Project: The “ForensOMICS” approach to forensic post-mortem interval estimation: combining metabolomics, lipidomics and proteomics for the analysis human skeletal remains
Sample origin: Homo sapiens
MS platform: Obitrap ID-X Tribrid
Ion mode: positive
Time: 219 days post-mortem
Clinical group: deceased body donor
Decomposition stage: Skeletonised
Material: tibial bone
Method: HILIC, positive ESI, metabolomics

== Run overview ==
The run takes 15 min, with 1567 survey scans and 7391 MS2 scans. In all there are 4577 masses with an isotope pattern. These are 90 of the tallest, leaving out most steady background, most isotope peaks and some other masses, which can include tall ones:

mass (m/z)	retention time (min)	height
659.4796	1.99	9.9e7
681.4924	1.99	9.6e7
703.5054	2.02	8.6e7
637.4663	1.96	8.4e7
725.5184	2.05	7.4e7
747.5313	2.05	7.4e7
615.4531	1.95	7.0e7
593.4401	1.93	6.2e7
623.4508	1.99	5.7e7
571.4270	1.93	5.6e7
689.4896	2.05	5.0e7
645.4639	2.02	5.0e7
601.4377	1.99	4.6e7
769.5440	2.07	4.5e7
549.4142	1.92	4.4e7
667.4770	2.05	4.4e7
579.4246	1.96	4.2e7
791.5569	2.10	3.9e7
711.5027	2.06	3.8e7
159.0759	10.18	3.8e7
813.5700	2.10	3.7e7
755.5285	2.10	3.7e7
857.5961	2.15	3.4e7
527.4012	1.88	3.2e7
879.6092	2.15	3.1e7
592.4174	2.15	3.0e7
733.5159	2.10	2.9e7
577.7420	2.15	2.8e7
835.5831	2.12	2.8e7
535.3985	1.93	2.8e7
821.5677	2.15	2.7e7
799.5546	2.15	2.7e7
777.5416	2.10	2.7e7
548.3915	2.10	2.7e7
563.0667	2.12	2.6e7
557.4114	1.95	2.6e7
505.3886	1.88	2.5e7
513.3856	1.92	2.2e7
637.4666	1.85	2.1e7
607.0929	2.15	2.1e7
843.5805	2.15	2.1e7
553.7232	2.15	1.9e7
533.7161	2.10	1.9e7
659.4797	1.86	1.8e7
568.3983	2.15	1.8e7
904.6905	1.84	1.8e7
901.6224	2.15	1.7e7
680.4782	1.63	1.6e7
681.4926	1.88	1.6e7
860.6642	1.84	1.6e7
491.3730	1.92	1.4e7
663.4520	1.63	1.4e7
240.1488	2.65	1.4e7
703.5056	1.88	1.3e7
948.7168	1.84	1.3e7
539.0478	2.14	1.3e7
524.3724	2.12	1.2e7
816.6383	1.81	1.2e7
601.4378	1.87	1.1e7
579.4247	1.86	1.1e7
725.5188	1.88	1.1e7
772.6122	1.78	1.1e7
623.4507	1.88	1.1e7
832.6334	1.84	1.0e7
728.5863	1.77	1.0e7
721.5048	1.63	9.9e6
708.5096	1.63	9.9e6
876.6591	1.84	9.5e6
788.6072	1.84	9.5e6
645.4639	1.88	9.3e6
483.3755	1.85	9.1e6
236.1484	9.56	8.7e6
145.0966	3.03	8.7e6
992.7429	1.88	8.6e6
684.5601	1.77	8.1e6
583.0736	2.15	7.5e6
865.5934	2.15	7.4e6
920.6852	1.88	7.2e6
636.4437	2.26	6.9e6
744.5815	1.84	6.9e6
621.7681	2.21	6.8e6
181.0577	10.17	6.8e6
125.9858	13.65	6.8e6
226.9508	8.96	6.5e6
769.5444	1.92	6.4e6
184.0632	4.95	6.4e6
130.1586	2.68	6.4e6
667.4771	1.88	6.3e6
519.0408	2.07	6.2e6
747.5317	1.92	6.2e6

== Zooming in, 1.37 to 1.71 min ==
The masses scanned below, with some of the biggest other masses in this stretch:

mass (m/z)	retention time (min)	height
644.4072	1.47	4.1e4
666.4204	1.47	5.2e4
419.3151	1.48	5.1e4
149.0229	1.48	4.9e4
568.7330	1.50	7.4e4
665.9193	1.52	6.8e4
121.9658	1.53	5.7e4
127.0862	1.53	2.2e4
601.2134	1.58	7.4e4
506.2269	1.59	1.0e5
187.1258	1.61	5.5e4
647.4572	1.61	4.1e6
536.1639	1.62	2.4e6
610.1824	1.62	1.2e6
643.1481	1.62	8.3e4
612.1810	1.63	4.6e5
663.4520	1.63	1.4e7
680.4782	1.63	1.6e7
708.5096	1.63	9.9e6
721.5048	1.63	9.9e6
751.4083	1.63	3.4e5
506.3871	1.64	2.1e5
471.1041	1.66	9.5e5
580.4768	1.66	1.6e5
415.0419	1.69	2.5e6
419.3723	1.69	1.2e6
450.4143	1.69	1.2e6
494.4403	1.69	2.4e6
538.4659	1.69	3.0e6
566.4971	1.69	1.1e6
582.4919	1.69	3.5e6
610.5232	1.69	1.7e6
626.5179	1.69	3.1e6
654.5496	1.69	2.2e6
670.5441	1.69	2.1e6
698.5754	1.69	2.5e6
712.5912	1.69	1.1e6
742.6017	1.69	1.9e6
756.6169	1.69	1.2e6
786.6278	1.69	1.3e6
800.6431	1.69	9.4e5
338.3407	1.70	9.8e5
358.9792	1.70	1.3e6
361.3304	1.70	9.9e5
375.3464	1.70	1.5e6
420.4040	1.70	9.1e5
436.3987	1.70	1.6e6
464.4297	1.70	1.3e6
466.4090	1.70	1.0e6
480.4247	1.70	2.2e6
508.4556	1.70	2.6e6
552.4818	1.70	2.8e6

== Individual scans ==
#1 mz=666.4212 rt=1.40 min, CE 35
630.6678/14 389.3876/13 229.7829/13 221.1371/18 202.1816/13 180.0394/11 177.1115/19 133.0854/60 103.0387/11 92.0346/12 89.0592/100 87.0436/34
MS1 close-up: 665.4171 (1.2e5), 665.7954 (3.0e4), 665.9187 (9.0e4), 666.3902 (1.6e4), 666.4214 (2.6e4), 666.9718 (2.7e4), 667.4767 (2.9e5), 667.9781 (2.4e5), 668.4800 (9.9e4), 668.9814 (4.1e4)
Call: Not annotated. The spectrum may be mixed.

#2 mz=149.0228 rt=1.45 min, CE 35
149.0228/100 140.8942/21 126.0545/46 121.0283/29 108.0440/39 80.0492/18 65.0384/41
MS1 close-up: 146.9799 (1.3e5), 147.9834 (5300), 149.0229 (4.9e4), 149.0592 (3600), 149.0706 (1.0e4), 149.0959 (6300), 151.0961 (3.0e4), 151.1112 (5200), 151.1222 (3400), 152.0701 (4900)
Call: Ion formula C8H5O3+; adduct and structure open.

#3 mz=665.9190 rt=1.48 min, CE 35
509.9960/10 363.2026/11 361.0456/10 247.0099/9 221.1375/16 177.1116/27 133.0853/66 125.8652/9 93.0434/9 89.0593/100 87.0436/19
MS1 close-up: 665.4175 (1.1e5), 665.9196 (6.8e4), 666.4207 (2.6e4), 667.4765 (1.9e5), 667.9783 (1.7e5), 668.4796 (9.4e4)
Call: Not annotated. The spectrum may be mixed.

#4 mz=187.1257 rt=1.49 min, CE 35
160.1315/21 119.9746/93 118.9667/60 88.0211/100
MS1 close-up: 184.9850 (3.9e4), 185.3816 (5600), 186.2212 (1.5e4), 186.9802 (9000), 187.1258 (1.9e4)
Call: Ion formula C9H19N2S+; adduct and structure open. This scan alone may not settle the call. Some main peaks are unassigned, so the spectrum may be mixed.

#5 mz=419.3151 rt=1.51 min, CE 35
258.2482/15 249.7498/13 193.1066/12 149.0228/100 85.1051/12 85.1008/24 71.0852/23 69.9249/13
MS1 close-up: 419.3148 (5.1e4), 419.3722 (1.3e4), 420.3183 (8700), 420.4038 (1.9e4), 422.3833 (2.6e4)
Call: [M+H]+ of C26H42O4; probably Diisononyl phthalate, CC(C)CCCCCCOC(=O)c1ccccc1C(=O)OCCCCCCC(C)C or a near isomer. Estimated probability 0.80.
Chance of each structure for C26H42O4 [M+H]+:
- Diisononyl phthalate, CC(C)CCCCCCOC(=O)c1ccccc1C(=O)OCCCCCCC(C)C, p=33%
- Bis(3,5,5-trimethylhexyl) phthalate, CC(CCOC(=O)c1ccccc1C(=O)OCCC(C)CC(C)(C)C)CC(C)(C)C, p=9%
- bis(2,4-dimethylheptyl) benzene-1,2-dicarboxylate, CCCC(C)CC(C)COC(=O)c1ccccc1C(=O)OCC(C)CC(C)CCC, p=5%
- Dinonyl phthalate, CCCCCCCCCOC(=O)c1ccccc1C(=O)OCCCCCCCCC, p=4%
- other, p=49%
Peaks:
- m/z 149.0228 C8H5O3+
- m/z 85.1008 C6H13+
- m/z 71.0852 C5H11+

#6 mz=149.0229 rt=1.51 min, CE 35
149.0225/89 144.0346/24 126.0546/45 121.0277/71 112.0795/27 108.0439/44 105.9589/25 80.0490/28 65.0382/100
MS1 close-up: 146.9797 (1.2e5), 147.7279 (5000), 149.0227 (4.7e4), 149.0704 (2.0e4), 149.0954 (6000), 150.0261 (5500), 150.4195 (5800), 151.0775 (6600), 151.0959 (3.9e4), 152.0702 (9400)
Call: Ion formula C8H5O3+; adduct and structure open.

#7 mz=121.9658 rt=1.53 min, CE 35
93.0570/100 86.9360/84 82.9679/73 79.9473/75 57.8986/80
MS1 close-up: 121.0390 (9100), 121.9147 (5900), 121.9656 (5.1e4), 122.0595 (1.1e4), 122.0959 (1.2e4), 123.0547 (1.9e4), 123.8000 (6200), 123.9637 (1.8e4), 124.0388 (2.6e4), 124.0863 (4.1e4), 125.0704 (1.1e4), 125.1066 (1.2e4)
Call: Likely inorganic or metal-containing ion. Estimated probability 0.65.

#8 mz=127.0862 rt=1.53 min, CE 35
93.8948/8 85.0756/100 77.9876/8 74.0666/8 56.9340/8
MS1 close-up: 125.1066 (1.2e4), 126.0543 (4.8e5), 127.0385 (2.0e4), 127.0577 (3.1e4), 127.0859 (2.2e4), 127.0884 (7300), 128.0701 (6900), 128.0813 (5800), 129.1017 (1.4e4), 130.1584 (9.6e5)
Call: C6H11N2O+; most likely C6H10N2O as [M+H]+. No structure assigned. Estimated probability 0.87. The spectrum may be mixed.
Peaks:
- m/z 85.0756 C4H9N2+ (C2H2O lost)

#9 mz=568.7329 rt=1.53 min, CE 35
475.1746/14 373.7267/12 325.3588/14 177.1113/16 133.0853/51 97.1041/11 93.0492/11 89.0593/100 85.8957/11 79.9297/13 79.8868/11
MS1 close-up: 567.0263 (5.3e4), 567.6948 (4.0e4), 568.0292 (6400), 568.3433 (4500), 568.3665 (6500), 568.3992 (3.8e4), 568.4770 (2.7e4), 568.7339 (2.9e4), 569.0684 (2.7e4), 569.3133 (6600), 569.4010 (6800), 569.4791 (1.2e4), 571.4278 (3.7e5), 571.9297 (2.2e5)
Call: Unknown. The spectrum may be mixed.

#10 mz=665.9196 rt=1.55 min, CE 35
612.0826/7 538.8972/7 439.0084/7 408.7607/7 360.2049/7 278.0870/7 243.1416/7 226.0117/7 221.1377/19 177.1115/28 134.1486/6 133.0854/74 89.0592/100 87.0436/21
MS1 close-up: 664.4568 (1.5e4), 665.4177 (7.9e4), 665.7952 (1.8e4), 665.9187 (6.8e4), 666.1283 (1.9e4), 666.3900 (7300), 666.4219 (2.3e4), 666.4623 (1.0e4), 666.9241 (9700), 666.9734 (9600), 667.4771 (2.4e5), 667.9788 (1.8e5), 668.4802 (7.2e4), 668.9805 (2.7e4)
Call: Unassigned. The spectrum may be mixed.

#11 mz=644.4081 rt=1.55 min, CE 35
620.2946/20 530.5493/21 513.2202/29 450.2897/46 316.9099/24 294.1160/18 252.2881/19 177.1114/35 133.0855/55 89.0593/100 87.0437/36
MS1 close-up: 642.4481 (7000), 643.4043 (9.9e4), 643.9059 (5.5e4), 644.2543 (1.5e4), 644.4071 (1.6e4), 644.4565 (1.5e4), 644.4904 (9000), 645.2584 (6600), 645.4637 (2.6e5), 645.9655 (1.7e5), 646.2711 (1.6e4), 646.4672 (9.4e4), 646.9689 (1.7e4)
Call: Not annotated. The spectrum may be mixed.

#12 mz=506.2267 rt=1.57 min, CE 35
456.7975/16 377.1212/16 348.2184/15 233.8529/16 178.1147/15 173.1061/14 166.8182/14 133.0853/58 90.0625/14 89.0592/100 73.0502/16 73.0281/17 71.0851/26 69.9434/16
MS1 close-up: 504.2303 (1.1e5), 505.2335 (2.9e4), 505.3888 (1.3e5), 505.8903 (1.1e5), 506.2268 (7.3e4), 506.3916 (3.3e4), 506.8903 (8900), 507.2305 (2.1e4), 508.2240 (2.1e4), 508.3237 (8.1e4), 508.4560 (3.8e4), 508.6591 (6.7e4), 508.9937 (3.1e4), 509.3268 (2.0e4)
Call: Unknown. The spectrum may be mixed.

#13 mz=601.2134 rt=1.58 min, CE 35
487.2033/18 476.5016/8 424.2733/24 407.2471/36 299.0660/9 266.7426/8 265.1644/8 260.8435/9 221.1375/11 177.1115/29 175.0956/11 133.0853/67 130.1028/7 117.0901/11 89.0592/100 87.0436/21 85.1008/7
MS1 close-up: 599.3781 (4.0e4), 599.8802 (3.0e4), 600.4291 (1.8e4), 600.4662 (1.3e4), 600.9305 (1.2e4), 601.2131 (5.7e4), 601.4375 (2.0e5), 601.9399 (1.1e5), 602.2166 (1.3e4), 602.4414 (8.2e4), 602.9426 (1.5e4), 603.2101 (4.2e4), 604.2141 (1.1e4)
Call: No confident match or formula. The spectrum may be mixed.

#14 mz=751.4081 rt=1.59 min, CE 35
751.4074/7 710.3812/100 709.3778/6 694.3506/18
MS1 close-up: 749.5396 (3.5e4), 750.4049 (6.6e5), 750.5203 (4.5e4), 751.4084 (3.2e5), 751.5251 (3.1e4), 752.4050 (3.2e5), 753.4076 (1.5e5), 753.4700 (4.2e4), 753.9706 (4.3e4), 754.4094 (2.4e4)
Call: Formula candidates: C49H55N2O5+, score 0.16.

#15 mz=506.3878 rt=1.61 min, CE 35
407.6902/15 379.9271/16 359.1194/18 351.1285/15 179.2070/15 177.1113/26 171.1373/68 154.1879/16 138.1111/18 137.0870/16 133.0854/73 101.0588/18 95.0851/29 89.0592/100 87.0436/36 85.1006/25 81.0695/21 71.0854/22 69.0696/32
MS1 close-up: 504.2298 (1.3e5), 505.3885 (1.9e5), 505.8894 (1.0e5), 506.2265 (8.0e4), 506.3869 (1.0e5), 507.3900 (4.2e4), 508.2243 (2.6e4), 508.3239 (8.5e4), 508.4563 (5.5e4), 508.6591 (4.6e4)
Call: Unassigned. The spectrum may be mixed.

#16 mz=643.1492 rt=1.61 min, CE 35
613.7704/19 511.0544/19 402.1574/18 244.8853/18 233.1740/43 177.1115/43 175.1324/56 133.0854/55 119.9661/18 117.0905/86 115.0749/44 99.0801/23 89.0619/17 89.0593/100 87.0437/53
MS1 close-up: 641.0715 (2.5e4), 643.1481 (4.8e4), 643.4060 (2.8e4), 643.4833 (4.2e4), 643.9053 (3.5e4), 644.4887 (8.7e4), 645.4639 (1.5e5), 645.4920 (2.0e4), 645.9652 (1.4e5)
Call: Formula candidates: C27H31O18+, score 0.91. If right, neutral C27H30O18, [M+H]+. If C27H31O18+: peaks explained: 511.0544 C17H19O18+, 177.1115 C8H17O4+, 175.1324 C9H19O3+, 133.0854 C6H13O3+, 117.0905 C6H13O2+, 115.0749 C6H11O2+, 99.0801 C6H11O+, 89.0593 C4H9O2+, 87.0437 C4H7O2+. The spectrum may be mixed.

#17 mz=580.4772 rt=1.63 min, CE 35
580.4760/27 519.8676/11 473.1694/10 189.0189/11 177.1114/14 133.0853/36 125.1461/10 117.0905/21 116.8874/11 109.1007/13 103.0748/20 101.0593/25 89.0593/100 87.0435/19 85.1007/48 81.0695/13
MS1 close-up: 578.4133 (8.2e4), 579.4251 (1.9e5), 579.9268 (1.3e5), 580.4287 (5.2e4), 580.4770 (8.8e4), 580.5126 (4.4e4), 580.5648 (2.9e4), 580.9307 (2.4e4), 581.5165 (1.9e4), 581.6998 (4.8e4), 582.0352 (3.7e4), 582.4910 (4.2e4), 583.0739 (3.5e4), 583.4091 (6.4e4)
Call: Ion formula C31H66NO8+; adduct and structure open. Estimated probability 0.91.
Peaks:
- m/z 580.4760 C31H66NO8+ precursor
- m/z 117.0905 C6H13O2+
- m/z 109.1007 C8H13+
- m/z 103.0748 C5H11O2+
- m/z 101.0593 C5H9O2+
- m/z 87.0435 C4H7O2+
- m/z 85.1007 C6H13+
- m/z 81.0695 C6H9+

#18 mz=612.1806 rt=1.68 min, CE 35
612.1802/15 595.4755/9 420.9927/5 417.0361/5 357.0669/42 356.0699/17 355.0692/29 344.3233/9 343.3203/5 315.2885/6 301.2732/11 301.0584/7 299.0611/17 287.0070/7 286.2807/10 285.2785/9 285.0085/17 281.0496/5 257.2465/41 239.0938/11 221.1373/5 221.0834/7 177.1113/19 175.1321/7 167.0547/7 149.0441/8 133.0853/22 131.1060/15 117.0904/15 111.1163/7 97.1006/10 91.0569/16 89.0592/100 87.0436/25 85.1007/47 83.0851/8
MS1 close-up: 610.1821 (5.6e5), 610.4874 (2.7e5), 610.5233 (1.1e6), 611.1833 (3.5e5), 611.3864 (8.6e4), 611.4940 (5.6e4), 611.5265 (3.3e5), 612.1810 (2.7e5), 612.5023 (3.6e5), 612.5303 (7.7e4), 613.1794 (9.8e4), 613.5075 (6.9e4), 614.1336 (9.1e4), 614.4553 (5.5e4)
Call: Unassigned. The spectrum may be mixed.

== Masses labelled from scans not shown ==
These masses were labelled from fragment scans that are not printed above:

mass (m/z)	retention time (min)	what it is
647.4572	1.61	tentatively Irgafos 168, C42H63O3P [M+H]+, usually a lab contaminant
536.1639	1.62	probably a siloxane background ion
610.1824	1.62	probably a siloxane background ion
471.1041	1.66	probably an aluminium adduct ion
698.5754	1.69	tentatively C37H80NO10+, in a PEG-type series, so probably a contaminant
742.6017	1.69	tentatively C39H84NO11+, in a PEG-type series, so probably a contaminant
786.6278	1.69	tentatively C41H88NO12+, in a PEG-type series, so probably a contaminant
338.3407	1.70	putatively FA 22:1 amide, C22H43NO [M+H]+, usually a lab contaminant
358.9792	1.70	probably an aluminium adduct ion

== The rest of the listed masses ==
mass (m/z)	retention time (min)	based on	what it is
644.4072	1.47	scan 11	unknown
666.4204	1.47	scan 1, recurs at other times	unknown (perhaps background, or a peak's tail)
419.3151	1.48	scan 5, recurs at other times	likely Diisononyl phthalate or an isomer, C26H42O4 [M+H]+, usually a lab contaminant (perhaps background, or a peak's tail)
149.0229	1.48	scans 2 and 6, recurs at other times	probably C8H5O3+ (perhaps background, or a peak's tail)
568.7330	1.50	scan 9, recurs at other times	unknown (perhaps background, or a peak's tail)
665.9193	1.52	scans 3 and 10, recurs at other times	unknown (perhaps background, or a peak's tail)
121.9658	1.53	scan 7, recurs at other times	probably an inorganic or metal-containing ion (perhaps background, or a peak's tail)
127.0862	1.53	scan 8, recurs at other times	probably C6H10N2O [M+H]+ (the spectrum may be mixed) (perhaps background, or a peak's tail)
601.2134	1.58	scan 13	unknown
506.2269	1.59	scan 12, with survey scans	probably an isotope peak of 504.2303
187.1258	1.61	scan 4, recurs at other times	probably C9H19N2S+ (the spectrum may be mixed) (perhaps background, or a peak's tail)
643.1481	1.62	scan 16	unknown
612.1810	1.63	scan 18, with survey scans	probably an isotope peak of 610.1824
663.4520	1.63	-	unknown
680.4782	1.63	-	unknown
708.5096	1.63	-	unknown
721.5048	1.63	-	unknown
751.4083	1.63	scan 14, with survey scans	probably an isotope peak of 750.4047
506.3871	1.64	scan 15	unknown
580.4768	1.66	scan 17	C31H66NO8+
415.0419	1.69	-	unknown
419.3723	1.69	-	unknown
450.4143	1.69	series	likely a PEG-type polymer or detergent, in a series 44.026 Da apart in neutral mass
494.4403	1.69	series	likely a PEG-type polymer or detergent, in a series 44.026 Da apart in neutral mass
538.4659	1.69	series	likely a PEG-type polymer or detergent, in a series 44.026 Da apart in neutral mass
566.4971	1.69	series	likely a PEG-type polymer or detergent, in a series 44.026 Da apart in neutral mass
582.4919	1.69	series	likely a PEG-type polymer or detergent, in a series 44.026 Da apart in neutral mass
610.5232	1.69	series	likely a PEG-type polymer or detergent, in a series 44.026 Da apart in neutral mass
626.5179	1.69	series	likely a PEG-type polymer or detergent, in a series 44.026 Da apart in neutral mass
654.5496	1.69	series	likely a PEG-type polymer or detergent, in a series 44.026 Da apart in neutral mass
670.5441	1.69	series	likely a PEG-type polymer or detergent, in a series 44.026 Da apart in neutral mass
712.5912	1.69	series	likely a PEG-type polymer or detergent, in a series 44.026 Da apart in neutral mass
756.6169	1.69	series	likely a PEG-type polymer or detergent, in a series 44.026 Da apart in neutral mass
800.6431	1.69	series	likely a PEG-type polymer or detergent, in a series 44.026 Da apart in neutral mass
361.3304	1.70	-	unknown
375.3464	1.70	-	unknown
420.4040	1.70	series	likely a PEG-type polymer or detergent, in a series 44.026 Da apart in neutral mass
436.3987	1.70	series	likely a PEG-type polymer or detergent, in a series 44.026 Da apart in neutral mass
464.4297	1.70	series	likely a PEG-type polymer or detergent, in a series 44.026 Da apart in neutral mass
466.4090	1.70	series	likely a PEG-type polymer or detergent, in a series 44.026 Da apart in neutral mass
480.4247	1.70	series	likely a PEG-type polymer or detergent, in a series 44.026 Da apart in neutral mass
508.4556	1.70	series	likely a PEG-type polymer or detergent, in a series 44.026 Da apart in neutral mass
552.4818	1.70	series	likely a PEG-type polymer or detergent, in a series 44.026 Da apart in neutral mass